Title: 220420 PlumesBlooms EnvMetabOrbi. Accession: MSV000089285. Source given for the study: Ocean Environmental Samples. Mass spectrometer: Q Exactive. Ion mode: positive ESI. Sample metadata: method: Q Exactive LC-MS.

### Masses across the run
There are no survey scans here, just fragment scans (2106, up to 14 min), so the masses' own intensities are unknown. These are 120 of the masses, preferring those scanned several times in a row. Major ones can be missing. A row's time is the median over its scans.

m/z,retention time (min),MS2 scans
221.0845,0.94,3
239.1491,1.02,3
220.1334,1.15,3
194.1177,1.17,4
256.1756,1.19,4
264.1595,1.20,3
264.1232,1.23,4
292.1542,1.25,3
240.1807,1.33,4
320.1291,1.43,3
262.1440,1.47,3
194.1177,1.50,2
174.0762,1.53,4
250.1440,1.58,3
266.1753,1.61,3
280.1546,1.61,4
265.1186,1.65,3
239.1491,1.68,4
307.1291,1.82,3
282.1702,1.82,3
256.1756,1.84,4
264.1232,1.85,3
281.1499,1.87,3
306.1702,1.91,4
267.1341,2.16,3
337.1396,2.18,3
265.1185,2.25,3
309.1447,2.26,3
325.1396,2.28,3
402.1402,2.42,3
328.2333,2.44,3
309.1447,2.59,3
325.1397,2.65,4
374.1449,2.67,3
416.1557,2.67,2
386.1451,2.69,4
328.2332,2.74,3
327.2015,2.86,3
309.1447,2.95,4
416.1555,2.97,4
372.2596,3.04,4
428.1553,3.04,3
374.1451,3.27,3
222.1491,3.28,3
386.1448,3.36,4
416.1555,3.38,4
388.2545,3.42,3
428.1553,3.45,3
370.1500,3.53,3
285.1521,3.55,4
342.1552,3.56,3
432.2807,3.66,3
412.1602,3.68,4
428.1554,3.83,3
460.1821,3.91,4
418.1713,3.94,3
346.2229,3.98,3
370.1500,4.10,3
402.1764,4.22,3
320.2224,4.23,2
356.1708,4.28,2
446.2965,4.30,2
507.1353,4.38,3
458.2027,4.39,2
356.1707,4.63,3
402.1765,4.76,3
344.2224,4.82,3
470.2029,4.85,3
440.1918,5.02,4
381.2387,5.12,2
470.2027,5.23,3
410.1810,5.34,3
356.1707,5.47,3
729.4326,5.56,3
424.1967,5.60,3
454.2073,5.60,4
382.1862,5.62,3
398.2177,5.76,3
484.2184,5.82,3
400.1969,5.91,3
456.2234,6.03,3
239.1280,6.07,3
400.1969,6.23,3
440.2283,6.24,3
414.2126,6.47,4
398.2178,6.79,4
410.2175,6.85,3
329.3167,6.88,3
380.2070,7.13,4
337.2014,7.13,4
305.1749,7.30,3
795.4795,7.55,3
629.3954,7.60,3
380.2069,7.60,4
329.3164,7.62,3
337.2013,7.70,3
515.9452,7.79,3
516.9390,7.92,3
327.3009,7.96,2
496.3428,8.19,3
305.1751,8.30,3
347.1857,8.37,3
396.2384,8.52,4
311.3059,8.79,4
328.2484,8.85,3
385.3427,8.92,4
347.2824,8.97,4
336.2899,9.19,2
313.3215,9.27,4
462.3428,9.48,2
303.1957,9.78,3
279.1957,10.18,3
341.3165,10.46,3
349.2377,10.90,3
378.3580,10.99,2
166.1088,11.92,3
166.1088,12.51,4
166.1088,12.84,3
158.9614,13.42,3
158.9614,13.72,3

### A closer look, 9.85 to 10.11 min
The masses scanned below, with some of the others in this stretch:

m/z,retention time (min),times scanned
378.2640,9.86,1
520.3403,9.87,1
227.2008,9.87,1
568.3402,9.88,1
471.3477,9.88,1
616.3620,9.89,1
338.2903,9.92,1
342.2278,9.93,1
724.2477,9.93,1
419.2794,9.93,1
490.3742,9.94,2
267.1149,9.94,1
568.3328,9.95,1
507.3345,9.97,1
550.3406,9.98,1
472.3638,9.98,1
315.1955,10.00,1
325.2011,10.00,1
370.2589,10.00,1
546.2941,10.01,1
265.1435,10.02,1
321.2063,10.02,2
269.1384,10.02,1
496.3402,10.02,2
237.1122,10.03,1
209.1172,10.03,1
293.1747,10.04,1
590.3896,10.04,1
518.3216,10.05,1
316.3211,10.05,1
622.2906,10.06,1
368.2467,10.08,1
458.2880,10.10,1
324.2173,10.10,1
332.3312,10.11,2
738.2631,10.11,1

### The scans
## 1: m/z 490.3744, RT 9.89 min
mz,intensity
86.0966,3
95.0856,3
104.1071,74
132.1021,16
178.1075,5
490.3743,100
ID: Likely LDGCC 16:0, CCCCCCCCCCCCCCCC(=O)OCC(O)COC(OCC[N+](C)(C)C)C(=O)[O-] or a close isomer (C26H51NO7, [M+H]+). Estimated probability 0.79.
Peak formulas, by exact mass:
  86.0966 C5H12N+
  95.0856 C7H11+
  104.1071 C5H14NO+
  132.1021 C6H14NO2+
  178.1075 C7H16NO4+
  490.3743 C26H52NO7+ (precursor)

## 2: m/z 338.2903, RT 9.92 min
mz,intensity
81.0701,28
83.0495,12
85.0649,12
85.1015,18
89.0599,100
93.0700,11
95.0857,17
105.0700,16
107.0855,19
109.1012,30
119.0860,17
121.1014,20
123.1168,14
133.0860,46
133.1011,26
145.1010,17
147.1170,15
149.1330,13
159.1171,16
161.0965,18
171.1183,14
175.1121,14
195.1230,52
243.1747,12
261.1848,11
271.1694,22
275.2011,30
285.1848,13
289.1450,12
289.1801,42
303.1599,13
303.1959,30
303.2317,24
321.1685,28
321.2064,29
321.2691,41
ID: [M+NH4]+ of C17H36O5; a weak lead is 2-[2-[2-(2-nonoxyethoxy)ethoxy]ethoxy]ethanol, CCCCCCCCCOCCOCCOCCOCCO or something close to it. Estimated probability 0.51.
Possible structures for C17H36O5 [M+NH4]+ (probability):
  2-[2-[2-(2-nonoxyethoxy)ethoxy]ethoxy]ethanol, CCCCCCCCCOCCOCCOCCOCCO, p=0.27
  something else, p=0.73
Peak formulas, by exact mass:
  81.0701 C6H9+
  83.0495 C5H7O+
  85.0649 C5H9O+
  85.1015 C6H13+
  93.0700 C7H9+
  95.0857 C7H11+
  105.0700 C8H9+
  107.0855 C8H11+
  109.1012 C8H13+
  119.0860 C9H11+
  121.1014 C9H13+
  123.1168 C9H15+
  133.1011 C10H13+
  145.1010 C11H13+
  147.1170 C11H15+
  149.1330 C11H17+
  159.1171 C12H15+
  195.1230 C8H19O5+

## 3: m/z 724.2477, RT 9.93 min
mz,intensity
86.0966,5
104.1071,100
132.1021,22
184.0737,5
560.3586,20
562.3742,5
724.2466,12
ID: Fragments with one fitting formula: 132.1021 C6H14NO2+, 104.1071 C5H14NO+. Commonly read as 104.1071 (choline), though other structures fit.

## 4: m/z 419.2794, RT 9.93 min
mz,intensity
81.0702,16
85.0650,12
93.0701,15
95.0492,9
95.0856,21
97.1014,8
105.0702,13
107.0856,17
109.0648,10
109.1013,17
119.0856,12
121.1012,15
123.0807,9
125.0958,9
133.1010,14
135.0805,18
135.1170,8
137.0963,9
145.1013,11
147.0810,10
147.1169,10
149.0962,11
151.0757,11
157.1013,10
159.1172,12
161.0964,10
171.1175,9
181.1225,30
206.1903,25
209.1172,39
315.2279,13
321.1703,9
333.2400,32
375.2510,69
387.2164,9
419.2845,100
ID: Fragments with one fitting formula: 171.1175 C13H15+, 159.1172 C12H15+, 157.1013 C12H13+, 151.0757 C9H11O2+, 149.0962 C10H13O+, 147.1169 C11H15+, 145.1013 C11H13+, 137.0963 C9H13O+, 135.1170 C10H15+, 135.0805 C9H11O+, 133.1010 C10H13+, 125.0958 C8H13O+, 123.0807 C8H11O+, 121.1012 C9H13+, 119.0856 C9H11+, 109.1013 C8H13+, 109.0648 C7H9O+, 107.0856 C8H11+, 105.0702 C8H9+, 97.1014 C7H13+, 95.0856 C7H11+, 95.0492 C6H7O+, 93.0701 C7H9+, 85.0650 C5H9O+, 81.0702 C6H9+.

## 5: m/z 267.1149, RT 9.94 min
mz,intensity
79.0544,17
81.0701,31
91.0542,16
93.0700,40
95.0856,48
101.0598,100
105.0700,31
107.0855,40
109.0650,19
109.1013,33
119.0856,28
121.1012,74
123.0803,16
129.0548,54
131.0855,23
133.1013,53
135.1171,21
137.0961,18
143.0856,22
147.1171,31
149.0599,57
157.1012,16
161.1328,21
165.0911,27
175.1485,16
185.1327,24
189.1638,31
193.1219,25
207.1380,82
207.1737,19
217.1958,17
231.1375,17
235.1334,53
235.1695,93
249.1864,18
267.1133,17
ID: Mass differences fit HCl to 231.1375. Fragments with one fitting formula: 161.1328 C12H17+, 157.1012 C12H13+, 147.1171 C11H15+, 143.0856 C11H11+, 137.0961 C9H13O+, 135.1171 C10H15+, 133.1013 C10H13+, 131.0855 C10H11+, 123.0803 C8H11O+, 121.1012 C9H13+, 119.0856 C9H11+, 109.1013 C8H13+, 109.0650 C7H9O+, 107.0855 C8H11+, 105.0700 C8H9+, 101.0598 C5H9O2+, 95.0856 C7H11+, 93.0700 C7H9+, 91.0542 C7H7+, 81.0701 C6H9+, 79.0544 C6H7+. Commonly read as 91.0542 (benzyl or tropylium), though other structures fit.

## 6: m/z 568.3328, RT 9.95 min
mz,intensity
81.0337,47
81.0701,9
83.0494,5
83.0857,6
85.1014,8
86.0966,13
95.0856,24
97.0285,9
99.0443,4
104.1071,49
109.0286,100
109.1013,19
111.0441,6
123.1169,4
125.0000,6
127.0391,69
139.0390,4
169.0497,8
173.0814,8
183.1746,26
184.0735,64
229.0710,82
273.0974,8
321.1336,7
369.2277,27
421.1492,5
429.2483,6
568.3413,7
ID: Fragments with one fitting formula: 173.0814 C8H13O4+, 169.0497 C8H9O4+, 127.0391 C6H7O3+, 111.0441 C6H7O2+, 109.1013 C8H13+, 109.0286 C6H5O2+, 104.1071 C5H14NO+, 97.0285 C5H5O2+, 95.0856 C7H11+, 86.0966 C5H12N+, 85.1014 C6H13+, 83.0857 C6H11+, 83.0494 C5H7O+, 81.0701 C6H9+, 81.0337 C5H5O+. Commonly read as 104.1071 (choline), though other structures fit.

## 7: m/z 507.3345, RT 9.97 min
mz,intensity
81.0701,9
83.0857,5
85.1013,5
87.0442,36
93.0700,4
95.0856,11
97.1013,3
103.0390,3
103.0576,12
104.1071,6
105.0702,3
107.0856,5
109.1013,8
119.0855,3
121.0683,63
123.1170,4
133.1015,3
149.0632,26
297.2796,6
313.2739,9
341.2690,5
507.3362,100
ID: Fragments with one fitting formula: 123.1170 C9H15+, 119.0855 C9H11+, 109.1013 C8H13+, 107.0856 C8H11+, 104.1071 C5H14NO+, 95.0856 C7H11+, 93.0700 C7H9+, 87.0442 C4H7O2+, 85.1013 C6H13+, 83.0857 C6H11+, 81.0701 C6H9+. Tentative formulas, best first: C26H51O7S+ 0.17.

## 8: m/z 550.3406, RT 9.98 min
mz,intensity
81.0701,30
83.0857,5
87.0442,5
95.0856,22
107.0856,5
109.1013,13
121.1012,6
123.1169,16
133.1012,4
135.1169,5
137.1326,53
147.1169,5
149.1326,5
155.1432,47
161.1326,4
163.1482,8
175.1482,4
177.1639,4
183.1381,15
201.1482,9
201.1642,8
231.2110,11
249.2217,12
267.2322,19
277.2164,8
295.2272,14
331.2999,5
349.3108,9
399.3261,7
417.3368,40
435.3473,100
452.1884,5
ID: Likely formula C27H48O8S ([M+NH4]+, ion C27H52NO8S+). Estimated probability 0.89.
Peak formulas, by exact mass:
  81.0701 C6H9+
  83.0857 C6H11+
  87.0442 C4H7O2+
  95.0856 C7H11+
  107.0856 C8H11+
  109.1013 C8H13+
  121.1012 C9H13+
  123.1169 C9H15+
  133.1012 C10H13+
  135.1169 C10H15+
  137.1326 C10H17+
  147.1169 C11H15+
  149.1326 C11H17+
  155.1432 C10H19O+
  161.1326 C12H17+
  163.1482 C12H19+
  175.1482 C13H19+
  177.1639 C13H21+
  183.1381 C11H19O2+
  201.1482 C11H21O3+
  201.1642 C15H21+
  231.2110 C17H27+
  249.2217 C17H29O+
  267.2322 C17H31O2+
  277.2164 C18H29O2+
  295.2272 C18H31O3+
  331.2999 C23H39O+
  349.3108 C23H41O2+

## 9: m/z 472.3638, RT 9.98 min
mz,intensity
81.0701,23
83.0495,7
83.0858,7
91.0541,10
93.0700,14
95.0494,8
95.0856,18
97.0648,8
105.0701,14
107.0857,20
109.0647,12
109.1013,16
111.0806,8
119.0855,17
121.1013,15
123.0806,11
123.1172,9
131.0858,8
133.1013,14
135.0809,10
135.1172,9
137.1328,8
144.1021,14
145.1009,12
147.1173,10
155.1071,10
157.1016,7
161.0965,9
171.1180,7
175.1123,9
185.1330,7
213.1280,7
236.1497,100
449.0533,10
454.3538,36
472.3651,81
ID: Fragments are those of a lyso-DGTS or lyso-DGTA betaine lipid. Mass fits LDGTS 16:1, C26H49NO6, as [M+H]+.
Peak formulas, by exact mass:
  81.0701 C6H9+
  83.0495 C5H7O+
  83.0858 C6H11+
  91.0541 C7H7+
  93.0700 C7H9+
  95.0494 C6H7O+
  95.0856 C7H11+
  97.0648 C6H9O+
  105.0701 C8H9+
  107.0857 C8H11+
  109.0647 C7H9O+
  109.1013 C8H13+
  111.0806 C7H11O+
  119.0855 C9H11+
  121.1013 C9H13+
  123.0806 C8H11O+
  123.1172 C9H15+
  131.0858 C10H11+
  133.1013 C10H13+
  135.0809 C9H11O+
  135.1172 C10H15+
  137.1328 C10H17+
  144.1021 C7H14NO2+
  145.1009 C11H13+
  147.1173 C11H15+
  155.1071 C9H15O2+
  157.1016 C12H13+
  161.0965 C11H13O+
  171.1180 C13H15+
  175.1123 C12H15O+
  185.1330 C14H17+
  213.1280 C15H17O+
  236.1497 C10H22NO5+
  454.3538 C26H48NO5+ loss of H2O
  472.3651 C26H50NO6+ (precursor)

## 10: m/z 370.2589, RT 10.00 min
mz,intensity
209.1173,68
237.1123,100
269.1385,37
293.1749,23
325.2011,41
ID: Ion formula probably C20H36NO5+. Estimated probability 0.58.
Peak formulas, by exact mass:
  209.1173 C12H17O3+
  269.1385 C14H21O5+
  293.1749 C17H25O4+
  325.2011 C18H29O5+ loss of C2H7N

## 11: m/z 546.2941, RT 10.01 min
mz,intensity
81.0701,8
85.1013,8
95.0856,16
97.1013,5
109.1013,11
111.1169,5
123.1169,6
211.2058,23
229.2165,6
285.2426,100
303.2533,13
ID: A weak lead: SQMG 14:0, C23H44O11S, [M+NH4]+. Estimated probability 0.67.
Peak formulas, by exact mass:
  81.0701 C6H9+
  85.1013 C6H13+
  95.0856 C7H11+
  97.1013 C7H13+
  109.1013 C8H13+
  111.1169 C8H15+
  123.1169 C9H15+
  211.2058 C14H27O+
  229.2165 C14H29O2+
  285.2426 C17H33O3+
  303.2533 C17H35O4+

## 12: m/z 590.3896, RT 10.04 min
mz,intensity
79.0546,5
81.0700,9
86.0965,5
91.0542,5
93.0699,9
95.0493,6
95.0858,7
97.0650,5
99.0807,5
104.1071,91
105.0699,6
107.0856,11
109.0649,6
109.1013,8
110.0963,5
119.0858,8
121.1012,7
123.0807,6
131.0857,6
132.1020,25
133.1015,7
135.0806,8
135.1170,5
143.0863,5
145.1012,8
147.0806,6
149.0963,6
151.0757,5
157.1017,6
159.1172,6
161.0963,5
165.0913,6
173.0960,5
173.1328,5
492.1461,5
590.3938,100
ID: Tentative formulas, best first: C30H56NO10+ 0.68. Under C30H56NO10+: peaks explained: 173.1328 C13H17+, 173.0960 C12H13O+, 165.0913 C10H13O2+, 161.0963 C11H13O+, 159.1172 C12H15+, 157.1017 C12H13+, 151.0757 C9H11O2+, 149.0963 C10H13O+, 147.0806 C10H11O+, 145.1012 C11H13+, 143.0863 C11H11+, 135.1170 C10H15+, 135.0806 C9H11O+, 133.1015 C10H13+, 131.0857 C10H11+, 123.0807 C8H11O+, 121.1012 C9H13+, 119.0858 C9H11+, 109.1013 C8H13+, 109.0649 C7H9O+, 107.0856 C8H11+, 105.0699 C8H9+, 99.0807 C6H11O+, 97.0650 C6H9O+, 95.0858 C7H11+, 95.0493 C6H7O+, 93.0699 C7H9+, 91.0542 C7H7+, 81.0700 C6H9+, 79.0546 C6H7+.

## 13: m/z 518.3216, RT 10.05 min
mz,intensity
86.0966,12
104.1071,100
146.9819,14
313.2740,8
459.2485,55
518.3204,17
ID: [M+Na]+ of LPC 16:0, C24H50NO7P; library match, given at the level the spectrum supports. The spectrum gives chain length, not branching or attachment site.
Peak formulas, by exact mass:
  86.0966 C5H12N+
  104.1071 C5H14NO+
  146.9819 C2H5NaO4P+
  313.2740 C19H37O3+
  459.2485 C21H41NaO7P+ loss of C3H9N
  518.3204 C24H50NNaO7P+ (precursor)

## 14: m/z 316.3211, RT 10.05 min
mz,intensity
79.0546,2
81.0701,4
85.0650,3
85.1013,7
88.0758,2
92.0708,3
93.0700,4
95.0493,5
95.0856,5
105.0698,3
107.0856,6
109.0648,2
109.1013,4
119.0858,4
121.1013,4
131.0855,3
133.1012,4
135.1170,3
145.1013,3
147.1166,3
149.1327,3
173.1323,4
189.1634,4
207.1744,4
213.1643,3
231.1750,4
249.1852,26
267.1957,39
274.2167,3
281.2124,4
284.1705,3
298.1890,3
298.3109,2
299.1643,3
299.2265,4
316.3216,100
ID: Ion formula probably C19H42NO2+. The call may need more than this one scan.

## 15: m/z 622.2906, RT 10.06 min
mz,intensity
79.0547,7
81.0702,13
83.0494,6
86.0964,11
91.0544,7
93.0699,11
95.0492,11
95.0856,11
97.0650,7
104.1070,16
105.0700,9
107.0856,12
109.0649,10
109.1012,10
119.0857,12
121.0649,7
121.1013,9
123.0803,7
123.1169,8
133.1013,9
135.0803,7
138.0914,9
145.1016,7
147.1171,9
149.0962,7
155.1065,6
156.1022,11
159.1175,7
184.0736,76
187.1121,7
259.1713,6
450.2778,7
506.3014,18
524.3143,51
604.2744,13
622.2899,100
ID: Mass differences fit H3PO4 to 524.3143. Fragments with one fitting formula: 156.1022 C8H14NO2+, 155.1065 C9H15O2+, 149.0962 C10H13O+, 147.1171 C11H15+, 145.1016 C11H13+, 138.0914 C8H12NO+, 135.0803 C9H11O+, 133.1013 C10H13+, 123.1169 C9H15+, 123.0803 C8H11O+, 121.1013 C9H13+, 121.0649 C8H9O+, 119.0857 C9H11+, 109.1012 C8H13+, 109.0649 C7H9O+, 107.0856 C8H11+, 105.0700 C8H9+, 104.1070 C5H14NO+, 97.0650 C6H9O+, 95.0856 C7H11+, 95.0492 C6H7O+, 93.0699 C7H9+, 91.0544 C7H7+, 86.0964 C5H12N+, 83.0494 C5H7O+, 81.0702 C6H9+, 79.0547 C6H7+. Commonly read as 104.1070 (choline), though other structures fit. Tentative formulas, best first: C28H50NO10P2+ 0.21.

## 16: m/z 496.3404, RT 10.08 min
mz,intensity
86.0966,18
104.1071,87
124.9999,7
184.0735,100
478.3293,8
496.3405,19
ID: Appears at about the same time as scan 13, and together they fit one molecule, C24H50NO7P, as [M+Na]+ there and [M+H]+ here. Lipid: LPC 16:0 (C24H50NO7P, [M+H]+).
Peak formulas, by exact mass:
  86.0966 C5H12N+
  104.1071 C5H14NO+
  124.9999 C2H6O4P+
  184.0735 C5H15NO4P+
  478.3293 C24H49NO6P+ loss of H2O
  496.3405 C24H51NO7P+ (precursor)

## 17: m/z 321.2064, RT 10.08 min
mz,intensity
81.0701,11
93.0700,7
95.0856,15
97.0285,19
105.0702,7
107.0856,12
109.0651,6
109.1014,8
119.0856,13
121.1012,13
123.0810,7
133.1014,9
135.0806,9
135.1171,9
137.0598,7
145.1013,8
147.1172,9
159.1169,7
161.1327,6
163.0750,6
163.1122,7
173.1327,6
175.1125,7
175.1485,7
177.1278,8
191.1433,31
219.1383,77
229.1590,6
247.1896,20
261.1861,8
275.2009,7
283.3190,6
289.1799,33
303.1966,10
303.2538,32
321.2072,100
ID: Composition C19H29O4+; not identified further. Estimated probability 1.00.
Peak formulas, by exact mass:
  81.0701 C6H9+
  93.0700 C7H9+
  95.0856 C7H11+
  97.0285 C5H5O2+
  105.0702 C8H9+
  107.0856 C8H11+
  109.0651 C7H9O+
  109.1014 C8H13+
  119.0856 C9H11+
  121.1012 C9H13+
  123.0810 C8H11O+
  133.1014 C10H13+
  135.0806 C9H11O+
  135.1171 C10H15+
  137.0598 C8H9O2+
  145.1013 C11H13+
  147.1172 C11H15+
  159.1169 C12H15+
  161.1327 C12H17+
  163.0750 C10H11O2+
  163.1122 C11H15O+
  173.1327 C13H17+
  175.1125 C12H15O+
  175.1485 C13H19+
  177.1278 C12H17O+
  191.1433 C13H19O+
  219.1383 C14H19O2+
  229.1590 C16H21O+ loss of C3H8O3
  261.1861 C17H25O2+ loss of C2H4O2
  275.2009 C18H27O2+ loss of CH2O2
  289.1799 C18H25O3+ loss of CH4O
  303.1966 C19H27O3+ loss of H2O
  321.2072 C19H29O4+ (precursor)

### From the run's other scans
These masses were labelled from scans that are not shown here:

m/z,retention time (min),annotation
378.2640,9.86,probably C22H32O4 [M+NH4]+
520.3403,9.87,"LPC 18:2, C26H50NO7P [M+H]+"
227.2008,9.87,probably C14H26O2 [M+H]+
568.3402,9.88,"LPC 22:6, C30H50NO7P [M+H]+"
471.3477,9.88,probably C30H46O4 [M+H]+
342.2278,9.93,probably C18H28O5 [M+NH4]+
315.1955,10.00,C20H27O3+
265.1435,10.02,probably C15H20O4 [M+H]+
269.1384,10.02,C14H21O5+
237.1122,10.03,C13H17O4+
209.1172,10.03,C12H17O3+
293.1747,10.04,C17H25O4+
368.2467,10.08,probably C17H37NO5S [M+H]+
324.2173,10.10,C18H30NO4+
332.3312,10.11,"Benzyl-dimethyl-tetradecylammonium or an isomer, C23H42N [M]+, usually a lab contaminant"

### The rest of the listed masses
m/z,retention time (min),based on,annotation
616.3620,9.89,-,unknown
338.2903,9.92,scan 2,"tentatively 2-[2-[2-(2-nonoxyethoxy)ethoxy]ethoxy]ethanol or an isomer, C17H36O5 [M+NH4]+, usually a lab contaminant"
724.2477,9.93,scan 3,unknown
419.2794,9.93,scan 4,unknown
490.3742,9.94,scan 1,"likely LDGCC 16:0 or an isomer, C26H51NO7 [M+H]+"
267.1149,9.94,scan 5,unknown
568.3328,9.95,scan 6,unknown
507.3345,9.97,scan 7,unknown
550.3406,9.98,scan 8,probably C27H48O8S [M+NH4]+
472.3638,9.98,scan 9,"LDGTS 16:1, C26H49NO6 [M+H]+"
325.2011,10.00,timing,probably [M+H]+ of the molecule that gives 342.2278 (C18H28O5)
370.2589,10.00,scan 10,tentatively C20H36NO5+
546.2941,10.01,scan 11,"tentatively SQMG 14:0, C23H44O11S [M+NH4]+"
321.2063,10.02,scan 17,C19H29O4+
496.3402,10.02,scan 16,"LPC 16:0, C24H50NO7P [M+H]+"
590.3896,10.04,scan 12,unknown
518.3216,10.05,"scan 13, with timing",probably [M+Na]+ of the molecule that gives 496.3402 (LPC 16:0)
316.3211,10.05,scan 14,tentatively C19H42NO2+
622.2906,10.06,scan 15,unknown
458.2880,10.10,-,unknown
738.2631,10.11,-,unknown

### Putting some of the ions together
- At 9.93 min, 2 masses probably come from one molecule, C18H28O5: 342.2278 [M+NH4]+ and 325.2011 [M+H]+.
- At 10.02 min, 2 masses probably come from one molecule, LPC 16:0 (C24H50NO7P): 496.3402 [M+H]+ and 518.3216 [M+Na]+.